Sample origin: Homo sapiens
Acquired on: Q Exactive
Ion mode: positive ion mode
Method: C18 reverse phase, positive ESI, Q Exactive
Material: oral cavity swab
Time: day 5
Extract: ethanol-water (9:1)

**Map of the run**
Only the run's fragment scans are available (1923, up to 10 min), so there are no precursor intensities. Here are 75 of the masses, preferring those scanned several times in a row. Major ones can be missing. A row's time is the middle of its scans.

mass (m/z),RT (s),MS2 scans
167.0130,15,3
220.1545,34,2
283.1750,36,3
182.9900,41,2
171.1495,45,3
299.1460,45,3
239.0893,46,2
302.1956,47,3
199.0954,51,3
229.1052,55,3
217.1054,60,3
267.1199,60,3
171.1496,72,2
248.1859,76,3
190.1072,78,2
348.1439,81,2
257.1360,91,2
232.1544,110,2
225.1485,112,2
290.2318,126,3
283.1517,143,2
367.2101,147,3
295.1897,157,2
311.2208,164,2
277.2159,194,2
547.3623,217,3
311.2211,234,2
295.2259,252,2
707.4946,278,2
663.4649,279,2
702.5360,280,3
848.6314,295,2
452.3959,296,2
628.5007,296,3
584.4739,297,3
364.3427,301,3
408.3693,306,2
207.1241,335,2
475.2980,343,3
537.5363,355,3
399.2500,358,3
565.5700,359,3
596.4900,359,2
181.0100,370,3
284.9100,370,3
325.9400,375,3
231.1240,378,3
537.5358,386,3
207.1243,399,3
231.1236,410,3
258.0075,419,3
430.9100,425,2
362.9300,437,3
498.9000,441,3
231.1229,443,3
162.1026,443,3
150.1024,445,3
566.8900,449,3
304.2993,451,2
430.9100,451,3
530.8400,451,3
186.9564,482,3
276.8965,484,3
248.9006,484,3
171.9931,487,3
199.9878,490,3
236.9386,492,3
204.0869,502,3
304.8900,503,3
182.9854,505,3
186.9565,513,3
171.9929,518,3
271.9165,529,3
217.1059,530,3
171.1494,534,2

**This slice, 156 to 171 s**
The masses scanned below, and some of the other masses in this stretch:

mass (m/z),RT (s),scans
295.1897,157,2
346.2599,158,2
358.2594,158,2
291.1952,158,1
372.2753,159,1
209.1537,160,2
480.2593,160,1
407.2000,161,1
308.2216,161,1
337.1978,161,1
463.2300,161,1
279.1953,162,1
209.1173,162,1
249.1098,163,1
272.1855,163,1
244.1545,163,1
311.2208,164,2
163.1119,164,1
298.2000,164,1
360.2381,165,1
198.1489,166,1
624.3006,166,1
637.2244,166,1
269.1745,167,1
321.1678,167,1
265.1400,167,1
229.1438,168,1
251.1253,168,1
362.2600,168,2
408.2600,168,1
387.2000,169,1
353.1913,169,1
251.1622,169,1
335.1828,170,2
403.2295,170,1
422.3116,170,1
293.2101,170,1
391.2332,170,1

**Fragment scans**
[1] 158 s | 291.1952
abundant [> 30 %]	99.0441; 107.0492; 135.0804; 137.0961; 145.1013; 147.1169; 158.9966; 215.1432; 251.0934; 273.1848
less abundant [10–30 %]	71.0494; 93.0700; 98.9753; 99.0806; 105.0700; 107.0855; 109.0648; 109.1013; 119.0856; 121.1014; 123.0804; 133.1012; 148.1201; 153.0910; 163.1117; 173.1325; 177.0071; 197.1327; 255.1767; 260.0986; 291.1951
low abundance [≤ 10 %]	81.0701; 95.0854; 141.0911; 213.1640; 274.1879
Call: The ion is C18H27O3+. Estimated probability 1.00.
Assigned peaks:
291.1951 = C18H27O3+ (precursor)
273.1848 = C18H25O2+ (loss of H2O)
215.1432 = C15H19O+ (loss of C3H8O2)
213.1640 = C16H21+ (loss of C2H6O3)
197.1327 = C15H17+
173.1325 = C13H17+
163.1117 = C11H15O+
153.0910 = C9H13O2+
147.1169 = C11H15+
145.1013 = C11H13+
141.0911 = C8H13O2+
137.0961 = C9H13O+
135.0804 = C9H11O+
133.1012 = C10H13+
123.0804 = C8H11O+
121.1014 = C9H13+
119.0856 = C9H11+
109.1013 = C8H13+
109.0648 = C7H9O+
107.0855 = C8H11+
107.0492 = C7H7O+
105.0700 = C8H9+
99.0806 = C6H11O+
99.0441 = C5H7O2+
95.0854 = C7H11+
93.0700 = C7H9+
81.0701 = C6H9+
71.0494 = C4H7O+

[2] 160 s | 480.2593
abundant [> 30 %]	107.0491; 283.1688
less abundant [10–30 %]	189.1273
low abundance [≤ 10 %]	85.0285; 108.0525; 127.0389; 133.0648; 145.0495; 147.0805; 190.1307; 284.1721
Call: 2-[1,7-bis(4-hydroxyphenyl)heptan-3-yloxy]-6-(hydroxymethyl)oxane-3,4,5-triol, C25H34O8, [M+NH4]+, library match (level 2). SMILES OCC1OC(OC(CCCCc2ccc(O)cc2)CCc2ccc(O)cc2)C(O)C(O)C1O A positional isomer or stereoisomer could give the same spectrum. Belongs to Phenylpropanoids and polyketides / Diarylheptanoids.
Assigned peaks:
283.1688 = C19H23O2+
189.1273 = C13H17O+
147.0805 = C10H11O+
145.0495 = C6H9O4+
133.0648 = C9H9O+
127.0389 = C6H7O3+
107.0491 = C7H7O+
85.0285 = C4H5O2+

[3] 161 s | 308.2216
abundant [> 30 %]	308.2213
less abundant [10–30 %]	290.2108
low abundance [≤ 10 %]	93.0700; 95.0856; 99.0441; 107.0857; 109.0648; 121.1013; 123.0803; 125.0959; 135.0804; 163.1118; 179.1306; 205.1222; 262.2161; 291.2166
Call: Likely formula C18H29NO3 ([M+H]+, ion C18H30NO3+). Estimated probability 0.98.
Structure candidates for C18H29NO3 [M+H]+, most likely first:
1-hydroxy-12-(5-hydroxy-6-methylpyridin-2-yl)dodecan-6-one, Cc1nc(CCCCCCC(=O)CCCCCO)ccc1O 0.06
12-(4-hydroxyanilino)dodecanoic acid, O=C(O)CCCCCCCCCCCNc1ccc(O)cc1 0.04
O=C(O)CC1(CN2CC3(CCCCC3)CC2=O)CCCCC1 0.03
not listed 0.87
Assigned peaks:
308.2213 = C18H30NO3+ (precursor)
290.2108 = C18H28NO2+ (loss of H2O)
262.2161 = C17H28NO+ (loss of CH2O2)

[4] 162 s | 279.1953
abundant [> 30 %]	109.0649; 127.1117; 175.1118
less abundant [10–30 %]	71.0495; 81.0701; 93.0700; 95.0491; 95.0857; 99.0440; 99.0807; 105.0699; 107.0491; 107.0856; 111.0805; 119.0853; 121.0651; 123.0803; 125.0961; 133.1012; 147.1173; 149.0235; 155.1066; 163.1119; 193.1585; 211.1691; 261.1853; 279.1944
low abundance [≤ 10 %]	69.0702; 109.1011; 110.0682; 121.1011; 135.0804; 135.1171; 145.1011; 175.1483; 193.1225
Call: The ion is C17H27O3+. Estimated probability 0.99.
Assigned peaks:
279.1944 = C17H27O3+ (precursor)
261.1853 = C17H25O2+ (loss of H2O)
211.1691 = C13H23O2+ (loss of C4H4O)
193.1585 = C13H21O+ (loss of C4H6O2)
193.1225 = C12H17O2+ (loss of C5H10O)
175.1483 = C13H19+
175.1118 = C12H15O+
163.1119 = C11H15O+
155.1066 = C9H15O2+
147.1173 = C11H15+
145.1011 = C11H13+
135.1171 = C10H15+
135.0804 = C9H11O+
133.1012 = C10H13+
127.1117 = C8H15O+
125.0961 = C8H13O+
123.0803 = C8H11O+
121.1011 = C9H13+
121.0651 = C8H9O+
119.0853 = C9H11+
111.0805 = C7H11O+
109.1011 = C8H13+
109.0649 = C7H9O+
107.0856 = C8H11+
107.0491 = C7H7O+
105.0699 = C8H9+
99.0807 = C6H11O+
99.0440 = C5H7O2+
95.0857 = C7H11+
95.0491 = C6H7O+
93.0700 = C7H9+
81.0701 = C6H9+
71.0495 = C4H7O+
69.0702 = C5H9+

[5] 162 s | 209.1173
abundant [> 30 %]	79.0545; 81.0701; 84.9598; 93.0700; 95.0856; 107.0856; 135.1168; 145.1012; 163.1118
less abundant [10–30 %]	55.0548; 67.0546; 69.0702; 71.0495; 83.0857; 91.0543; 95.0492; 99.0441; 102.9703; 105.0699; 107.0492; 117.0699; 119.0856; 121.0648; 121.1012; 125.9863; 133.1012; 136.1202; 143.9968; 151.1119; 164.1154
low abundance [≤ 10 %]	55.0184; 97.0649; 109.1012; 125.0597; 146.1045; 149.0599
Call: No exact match. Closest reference: Dihydroactinidiolide, CC1(C)CCCC2(C)OC(=O)C=C12 ([M+H]+ 181.1223), shifted by +27.9949 (+CO). (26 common, 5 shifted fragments) Formula C12H16O3, [M+H]+. The formula is firmer than the structure.
Assigned peaks:
163.1118 = C11H15O+ (loss of CH2O2)
149.0599 = C9H9O2+ (loss of C3H8O)
145.1012 = C11H13+ (loss of CH2O2 + H2O)
135.1168 = C10H15+ (loss of C2H2O3)
125.0597 = C7H9O2+ (loss of C5H8O)
121.1012 = C9H13+ (loss of C3H4O3)
121.0648 = C8H9O+ (loss of C4H8O2)
119.0856 = C9H11+ (loss of C3H6O3)
117.0699 = C9H9+ (loss of C3H8O3)
109.1012 = C8H13+
107.0856 = C8H11+
107.0492 = C7H7O+
105.0699 = C8H9+
97.0649 = C6H9O+
95.0856 = C7H11+
95.0492 = C6H7O+
93.0700 = C7H9+
91.0543 = C7H7+
81.0701 = C6H9+
79.0545 = C6H7+
71.0495 = C4H7O+
69.0702 = C5H9+
67.0546 = C5H7+
55.0548 = C4H7+
55.0184 = C3H3O+

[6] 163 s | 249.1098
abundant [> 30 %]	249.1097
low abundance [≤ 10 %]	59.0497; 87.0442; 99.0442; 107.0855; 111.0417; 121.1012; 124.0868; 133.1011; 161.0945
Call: Likely formula C12H18O4 ([M+Na]+, ion C12H18NaO4+). Estimated probability 0.91.
Assigned peaks:
249.1097 = C12H18NaO4+ (precursor)
161.0945 = C9H14NaO+ (loss of C3H4O3)
133.1011 = C10H13+
121.1012 = C9H13+
111.0417 = C4H8NaO2+
107.0855 = C8H11+
99.0442 = C5H7O2+
87.0442 = C4H7O2+
59.0497 = C3H7O+

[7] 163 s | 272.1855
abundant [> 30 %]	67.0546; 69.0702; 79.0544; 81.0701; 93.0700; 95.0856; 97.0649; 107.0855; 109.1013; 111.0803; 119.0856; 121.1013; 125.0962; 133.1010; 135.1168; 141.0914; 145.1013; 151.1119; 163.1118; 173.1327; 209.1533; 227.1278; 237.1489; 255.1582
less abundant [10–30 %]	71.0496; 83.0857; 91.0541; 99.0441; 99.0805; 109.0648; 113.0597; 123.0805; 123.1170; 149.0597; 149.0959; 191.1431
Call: The ion is C14H26NO4+. Estimated probability 0.99.
Assigned peaks:
255.1582 = C14H23O4+ (loss of NH3)
237.1489 = C14H21O3+ (loss of H2O + NH3)
227.1278 = C12H19O4+ (loss of C2H7N)
209.1533 = C13H21O2+ (loss of CH5NO2)
191.1431 = C13H19O+
173.1327 = C13H17+
163.1118 = C11H15O+
151.1119 = C10H15O+
149.0959 = C10H13O+
149.0597 = C9H9O2+
145.1013 = C11H13+
141.0914 = C8H13O2+
135.1168 = C10H15+
133.1010 = C10H13+
125.0962 = C8H13O+
123.1170 = C9H15+
123.0805 = C8H11O+
121.1013 = C9H13+
119.0856 = C9H11+
113.0597 = C6H9O2+
111.0803 = C7H11O+
109.1013 = C8H13+
109.0648 = C7H9O+
107.0855 = C8H11+
99.0805 = C6H11O+
99.0441 = C5H7O2+
97.0649 = C6H9O+
95.0856 = C7H11+
93.0700 = C7H9+
91.0541 = C7H7+
83.0857 = C6H11+
81.0701 = C6H9+
79.0544 = C6H7+
71.0496 = C4H7O+
69.0702 = C5H9+
67.0546 = C5H7+

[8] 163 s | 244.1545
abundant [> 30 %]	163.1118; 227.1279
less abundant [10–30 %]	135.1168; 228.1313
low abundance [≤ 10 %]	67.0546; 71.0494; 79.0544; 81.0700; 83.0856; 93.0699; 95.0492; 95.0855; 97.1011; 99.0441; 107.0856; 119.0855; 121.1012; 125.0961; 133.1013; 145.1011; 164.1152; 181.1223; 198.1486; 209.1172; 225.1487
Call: Elutes with scan 6, and together they fit one molecule, C12H18O4, as [M+Na]+ there and [M+NH4]+ here. The ion is then C12H22NO4+.
Assigned peaks:
227.1279 = C12H19O4+ (loss of NH3)
209.1172 = C12H17O3+ (loss of H2O + NH3)
181.1223 = C11H17O2+ (loss of CH5NO2)
163.1118 = C11H15O+
145.1011 = C11H13+
135.1168 = C10H15+
121.1012 = C9H13+
107.0856 = C8H11+
95.0855 = C7H11+
93.0699 = C7H9+

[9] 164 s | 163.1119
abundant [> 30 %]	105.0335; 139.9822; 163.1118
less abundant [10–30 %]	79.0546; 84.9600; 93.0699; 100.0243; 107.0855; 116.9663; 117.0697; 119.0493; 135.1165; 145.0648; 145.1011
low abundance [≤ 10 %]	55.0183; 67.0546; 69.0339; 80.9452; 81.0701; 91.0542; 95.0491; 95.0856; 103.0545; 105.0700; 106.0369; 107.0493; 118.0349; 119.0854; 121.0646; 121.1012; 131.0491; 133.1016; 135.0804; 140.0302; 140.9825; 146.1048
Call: The ion is C11H15O+. Estimated probability 1.00.
Assigned peaks:
163.1118 = C11H15O+ (precursor)
145.1011 = C11H13+ (loss of H2O)
135.1165 = C10H15+ (loss of CO)
135.0804 = C9H11O+ (loss of C2H4)
133.1016 = C10H13+ (loss of CH2O)
121.1012 = C9H13+ (loss of C2H2O)
121.0646 = C8H9O+ (loss of C3H6)
119.0854 = C9H11+ (loss of C2H4O)
119.0493 = C8H7O+ (loss of C3H8)
117.0697 = C9H9+ (loss of C2H6O)
107.0855 = C8H11+ (loss of C3H4O)
107.0493 = C7H7O+ (loss of C4H8)
105.0700 = C8H9+ (loss of C3H6O)
105.0335 = C7H5O+ (loss of C4H10)
95.0856 = C7H11+ (loss of C4H4O)
95.0491 = C6H7O+ (loss of C5H8)
93.0699 = C7H9+ (loss of C4H6O)
91.0542 = C7H7+ (loss of C4H8O)
81.0701 = C6H9+ (loss of C5H6O)
79.0546 = C6H7+ (loss of C5H8O)
69.0339 = C4H5O+ (loss of C7H10)
67.0546 = C5H7+ (loss of C6H8O)
55.0183 = C3H3O+

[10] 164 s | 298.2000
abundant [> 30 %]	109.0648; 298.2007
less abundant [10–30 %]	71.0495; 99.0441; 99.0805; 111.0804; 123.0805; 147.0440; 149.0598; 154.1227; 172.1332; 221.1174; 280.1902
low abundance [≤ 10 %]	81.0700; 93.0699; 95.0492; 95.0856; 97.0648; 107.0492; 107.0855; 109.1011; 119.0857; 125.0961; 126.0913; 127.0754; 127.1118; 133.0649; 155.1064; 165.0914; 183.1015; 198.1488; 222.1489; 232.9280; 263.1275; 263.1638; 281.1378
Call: The ion is C16H28NO4+. Estimated probability 0.99.
Assigned peaks:
298.2007 = C16H28NO4+ (precursor)
280.1902 = C16H26NO3+ (loss of H2O)
263.1638 = C16H23O3+ (loss of H2O + NH3)
222.1489 = C13H20NO2+ (loss of C3H8O2)
221.1174 = C13H17O3+
198.1488 = C11H20NO2+
183.1015 = C10H15O3+
172.1332 = C9H18NO2+
165.0914 = C10H13O2+
155.1064 = C9H15O2+
154.1227 = C9H16NO+
149.0598 = C9H9O2+
147.0440 = C9H7O2+
133.0649 = C9H9O+
127.1118 = C8H15O+
127.0754 = C7H11O2+
126.0913 = C7H12NO+
125.0961 = C8H13O+
123.0805 = C8H11O+
119.0857 = C9H11+
111.0804 = C7H11O+
109.1011 = C8H13+
109.0648 = C7H9O+
107.0855 = C8H11+
107.0492 = C7H7O+
99.0805 = C6H11O+
99.0441 = C5H7O2+
97.0648 = C6H9O+
95.0856 = C7H11+
95.0492 = C6H7O+
93.0699 = C7H9+
81.0700 = C6H9+
71.0495 = C4H7O+

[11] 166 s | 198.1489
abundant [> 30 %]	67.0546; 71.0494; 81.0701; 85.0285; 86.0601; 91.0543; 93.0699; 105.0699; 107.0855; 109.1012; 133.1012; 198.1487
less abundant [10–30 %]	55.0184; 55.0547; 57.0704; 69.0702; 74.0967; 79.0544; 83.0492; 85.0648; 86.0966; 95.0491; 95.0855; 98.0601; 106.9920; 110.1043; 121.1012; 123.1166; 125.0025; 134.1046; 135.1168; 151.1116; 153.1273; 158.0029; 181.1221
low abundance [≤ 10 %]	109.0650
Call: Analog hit: 3-hydroxy-4-decenoic acid | CCCCCC=CC(O)CC(=O)O | [M+H-H2O]+ | delta +29.0265 | +CH3N. 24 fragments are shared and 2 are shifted. That gives C11H20NO2+. The formula is firmer than the structure.
Assigned peaks:
198.1487 = C11H20NO2+ (precursor)
151.1116 = C10H15O+ (loss of CH5NO)
133.1012 = C10H13+
123.1166 = C9H15+ (loss of C2H5NO2)
109.1012 = C8H13+ (loss of C3H7NO2)
109.0650 = C7H9O+ (loss of C4H11NO)
107.0855 = C8H11+ (loss of C3H9NO2)
105.0699 = C8H9+
98.0601 = C5H8NO+
95.0855 = C7H11+
95.0491 = C6H7O+
93.0699 = C7H9+
91.0543 = C7H7+
86.0966 = C5H12N+
86.0601 = C4H8NO+
85.0648 = C5H9O+
85.0285 = C4H5O2+
83.0492 = C5H7O+
81.0701 = C6H9+
79.0544 = C6H7+
71.0494 = C4H7O+
69.0702 = C5H9+
67.0546 = C5H7+
57.0704 = C4H9+
55.0547 = C4H7+

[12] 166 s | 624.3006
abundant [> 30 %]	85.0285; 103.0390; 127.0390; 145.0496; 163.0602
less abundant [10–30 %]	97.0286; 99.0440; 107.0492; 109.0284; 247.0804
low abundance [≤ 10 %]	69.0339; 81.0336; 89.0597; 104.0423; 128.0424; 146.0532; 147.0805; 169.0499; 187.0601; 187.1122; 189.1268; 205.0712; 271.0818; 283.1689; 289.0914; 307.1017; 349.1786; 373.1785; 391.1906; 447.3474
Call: Likely formula C31H42O12 ([M+NH4]+, ion C31H46NO12+). Estimated probability 0.97. Class: Saccharolipids.
Structure candidates for C31H42O12 [M+NH4]+, most likely first:
CC(O)(CC(=O)O)CC(=O)OCC1OC(OC(CCCCc2ccc(O)cc2)CCc2ccc(O)cc2)C(O)C(O)C1O (in silico) 0.15
not listed 0.85
Assigned peaks:
307.1017 = C12H19O9+
283.1689 = C19H23O2+
271.0818 = C12H15O7+
247.0804 = C10H15O7+
187.0601 = C8H11O5+
163.0602 = C6H11O5+
147.0805 = C10H11O+
145.0496 = C6H9O4+
127.0390 = C6H7O3+
109.0284 = C6H5O2+
107.0492 = C7H7O+
103.0390 = C4H7O3+
99.0440 = C5H7O2+
97.0286 = C5H5O2+
89.0597 = C4H9O2+
85.0285 = C4H5O2+

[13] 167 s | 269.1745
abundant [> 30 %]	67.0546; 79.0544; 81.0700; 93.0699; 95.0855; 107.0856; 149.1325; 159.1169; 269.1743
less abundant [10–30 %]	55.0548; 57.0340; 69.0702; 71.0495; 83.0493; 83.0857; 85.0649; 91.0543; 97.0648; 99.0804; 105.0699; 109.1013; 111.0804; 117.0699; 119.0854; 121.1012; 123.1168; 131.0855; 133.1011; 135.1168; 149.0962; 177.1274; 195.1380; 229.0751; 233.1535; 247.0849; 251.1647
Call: The ion is C15H25O4+. Estimated probability 1.00.
Assigned peaks:
269.1743 = C15H25O4+ (precursor)
251.1647 = C15H23O3+ (loss of H2O)
233.1535 = C15H21O2+ (loss of 2 H2O)
195.1380 = C12H19O2+ (loss of C3H6O2)
177.1274 = C12H17O+ (loss of C3H8O3)
159.1169 = C12H15+
149.1325 = C11H17+
149.0962 = C10H13O+
135.1168 = C10H15+
133.1011 = C10H13+
131.0855 = C10H11+
123.1168 = C9H15+
121.1012 = C9H13+
119.0854 = C9H11+
117.0699 = C9H9+
111.0804 = C7H11O+
109.1013 = C8H13+
107.0856 = C8H11+
105.0699 = C8H9+
99.0804 = C6H11O+
97.0648 = C6H9O+
95.0855 = C7H11+
93.0699 = C7H9+
91.0543 = C7H7+
85.0649 = C5H9O+
83.0857 = C6H11+
83.0493 = C5H7O+
81.0700 = C6H9+
79.0544 = C6H7+
71.0495 = C4H7O+
69.0702 = C5H9+
67.0546 = C5H7+
57.0340 = C3H5O+
55.0548 = C4H7+

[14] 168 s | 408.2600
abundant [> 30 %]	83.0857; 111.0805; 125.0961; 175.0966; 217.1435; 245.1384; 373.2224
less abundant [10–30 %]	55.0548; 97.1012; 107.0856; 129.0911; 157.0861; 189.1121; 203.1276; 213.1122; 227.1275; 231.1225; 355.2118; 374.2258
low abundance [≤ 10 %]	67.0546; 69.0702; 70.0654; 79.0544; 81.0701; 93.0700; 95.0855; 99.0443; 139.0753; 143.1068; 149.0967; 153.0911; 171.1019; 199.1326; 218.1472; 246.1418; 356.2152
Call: Likely formula C19H34O8 ([M+NH4]+, ion C19H38NO8+). Estimated probability 0.99.
Assigned peaks:
373.2224 = C19H33O7+ (loss of H2O + NH3)
355.2118 = C19H31O6+ (loss of 2 H2O + NH3)
245.1384 = C12H21O5+
231.1225 = C11H19O5+
217.1435 = C11H21O4+
213.1122 = C11H17O4+
203.1276 = C10H19O4+
189.1121 = C9H17O4+
175.0966 = C8H15O4+
171.1019 = C9H15O3+
157.0861 = C8H13O3+
153.0911 = C9H13O2+
149.0967 = C10H13O+
143.1068 = C8H15O2+
139.0753 = C8H11O2+
129.0911 = C7H13O2+
125.0961 = C8H13O+
111.0805 = C7H11O+
107.0856 = C8H11+
99.0443 = C5H7O2+
97.1012 = C7H13+
95.0855 = C7H11+
93.0700 = C7H9+
83.0857 = C6H11+
81.0701 = C6H9+
79.0544 = C6H7+
69.0702 = C5H9+
67.0546 = C5H7+
55.0548 = C4H7+

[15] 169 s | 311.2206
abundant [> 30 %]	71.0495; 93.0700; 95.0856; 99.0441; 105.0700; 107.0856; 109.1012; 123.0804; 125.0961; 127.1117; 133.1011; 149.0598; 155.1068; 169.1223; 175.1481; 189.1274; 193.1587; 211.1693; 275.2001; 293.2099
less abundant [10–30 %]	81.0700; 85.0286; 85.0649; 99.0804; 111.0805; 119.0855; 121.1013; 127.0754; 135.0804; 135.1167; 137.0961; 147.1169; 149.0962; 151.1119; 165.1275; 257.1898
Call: The ion is C18H31O4+. Estimated probability 0.99.
Assigned peaks:
293.2099 = C18H29O3+ (loss of H2O)
275.2001 = C18H27O2+ (loss of 2 H2O)
257.1898 = C18H25O+ (loss of 3 H2O)
211.1693 = C13H23O2+
193.1587 = C13H21O+
175.1481 = C13H19+
169.1223 = C10H17O2+
165.1275 = C11H17O+
155.1068 = C9H15O2+
151.1119 = C10H15O+
149.0962 = C10H13O+
149.0598 = C9H9O2+
147.1169 = C11H15+
137.0961 = C9H13O+
135.1167 = C10H15+
135.0804 = C9H11O+
133.1011 = C10H13+
127.1117 = C8H15O+
127.0754 = C7H11O2+
125.0961 = C8H13O+
123.0804 = C8H11O+
121.1013 = C9H13+
119.0855 = C9H11+
111.0805 = C7H11O+
109.1012 = C8H13+
107.0856 = C8H11+
105.0700 = C8H9+
99.0804 = C6H11O+
99.0441 = C5H7O2+
95.0856 = C7H11+
93.0700 = C7H9+
85.0649 = C5H9O+
85.0286 = C4H5O2+
81.0700 = C6H9+
71.0495 = C4H7O+

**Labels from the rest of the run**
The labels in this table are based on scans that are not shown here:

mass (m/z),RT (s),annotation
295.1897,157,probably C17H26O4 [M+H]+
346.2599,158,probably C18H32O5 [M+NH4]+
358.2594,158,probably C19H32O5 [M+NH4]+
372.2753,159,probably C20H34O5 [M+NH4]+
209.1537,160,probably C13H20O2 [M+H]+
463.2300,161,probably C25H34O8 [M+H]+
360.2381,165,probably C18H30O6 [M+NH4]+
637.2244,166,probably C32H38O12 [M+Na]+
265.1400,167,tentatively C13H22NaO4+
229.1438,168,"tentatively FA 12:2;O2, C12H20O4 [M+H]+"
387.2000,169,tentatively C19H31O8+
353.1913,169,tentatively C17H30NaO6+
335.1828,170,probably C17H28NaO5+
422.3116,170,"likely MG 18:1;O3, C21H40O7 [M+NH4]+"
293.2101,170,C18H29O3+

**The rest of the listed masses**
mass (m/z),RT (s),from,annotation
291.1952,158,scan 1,C18H27O3+
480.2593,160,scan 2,"putatively 2-[1,7-bis(4-hydroxyphenyl)heptan-3-yloxy]-6-(hydroxymethyl)oxane-3,4,5-triol or an isomer, C25H34O8 [M+NH4]+"
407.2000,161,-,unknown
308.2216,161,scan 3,probably C18H29NO3 [M+H]+
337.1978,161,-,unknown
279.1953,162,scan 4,C17H27O3+
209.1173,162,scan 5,probably C12H16O3 [M+H]+
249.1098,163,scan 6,probably C12H18O4 [M+Na]+
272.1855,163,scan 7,C14H26NO4+
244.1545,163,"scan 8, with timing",probably [M+NH4]+ of the molecule that gives 249.1098 (C12H18O4)
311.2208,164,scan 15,C18H31O4+
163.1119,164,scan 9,C11H15O+
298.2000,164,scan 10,C16H28NO4+
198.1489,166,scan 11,C11H20NO2+
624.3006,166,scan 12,probably C31H42O12 [M+NH4]+
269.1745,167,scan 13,C15H25O4+
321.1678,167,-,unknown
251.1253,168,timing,probably [M+Na]+ of the molecule that gives 229.1438 (tentatively FA 12:2;O2)
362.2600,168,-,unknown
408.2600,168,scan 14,probably C19H34O8 [M+NH4]+
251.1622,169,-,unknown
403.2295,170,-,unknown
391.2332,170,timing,probably [M+H]+ of the molecule that gives 408.2600 (C19H34O8)

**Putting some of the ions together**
- At 163 s, 2 masses probably come from one molecule, C12H18O4: 249.1098 [M+Na]+ and 244.1545 [M+NH4]+.
- At 168 s, 2 masses probably come from one molecule, tentatively FA 12:2;O2 (C12H20O4): 229.1438 [M+H]+ and 251.1253 [M+Na]+.
- At 168 s, 2 masses probably come from one molecule, C19H34O8: 408.2600 [M+NH4]+ and 391.2332 [M+H]+.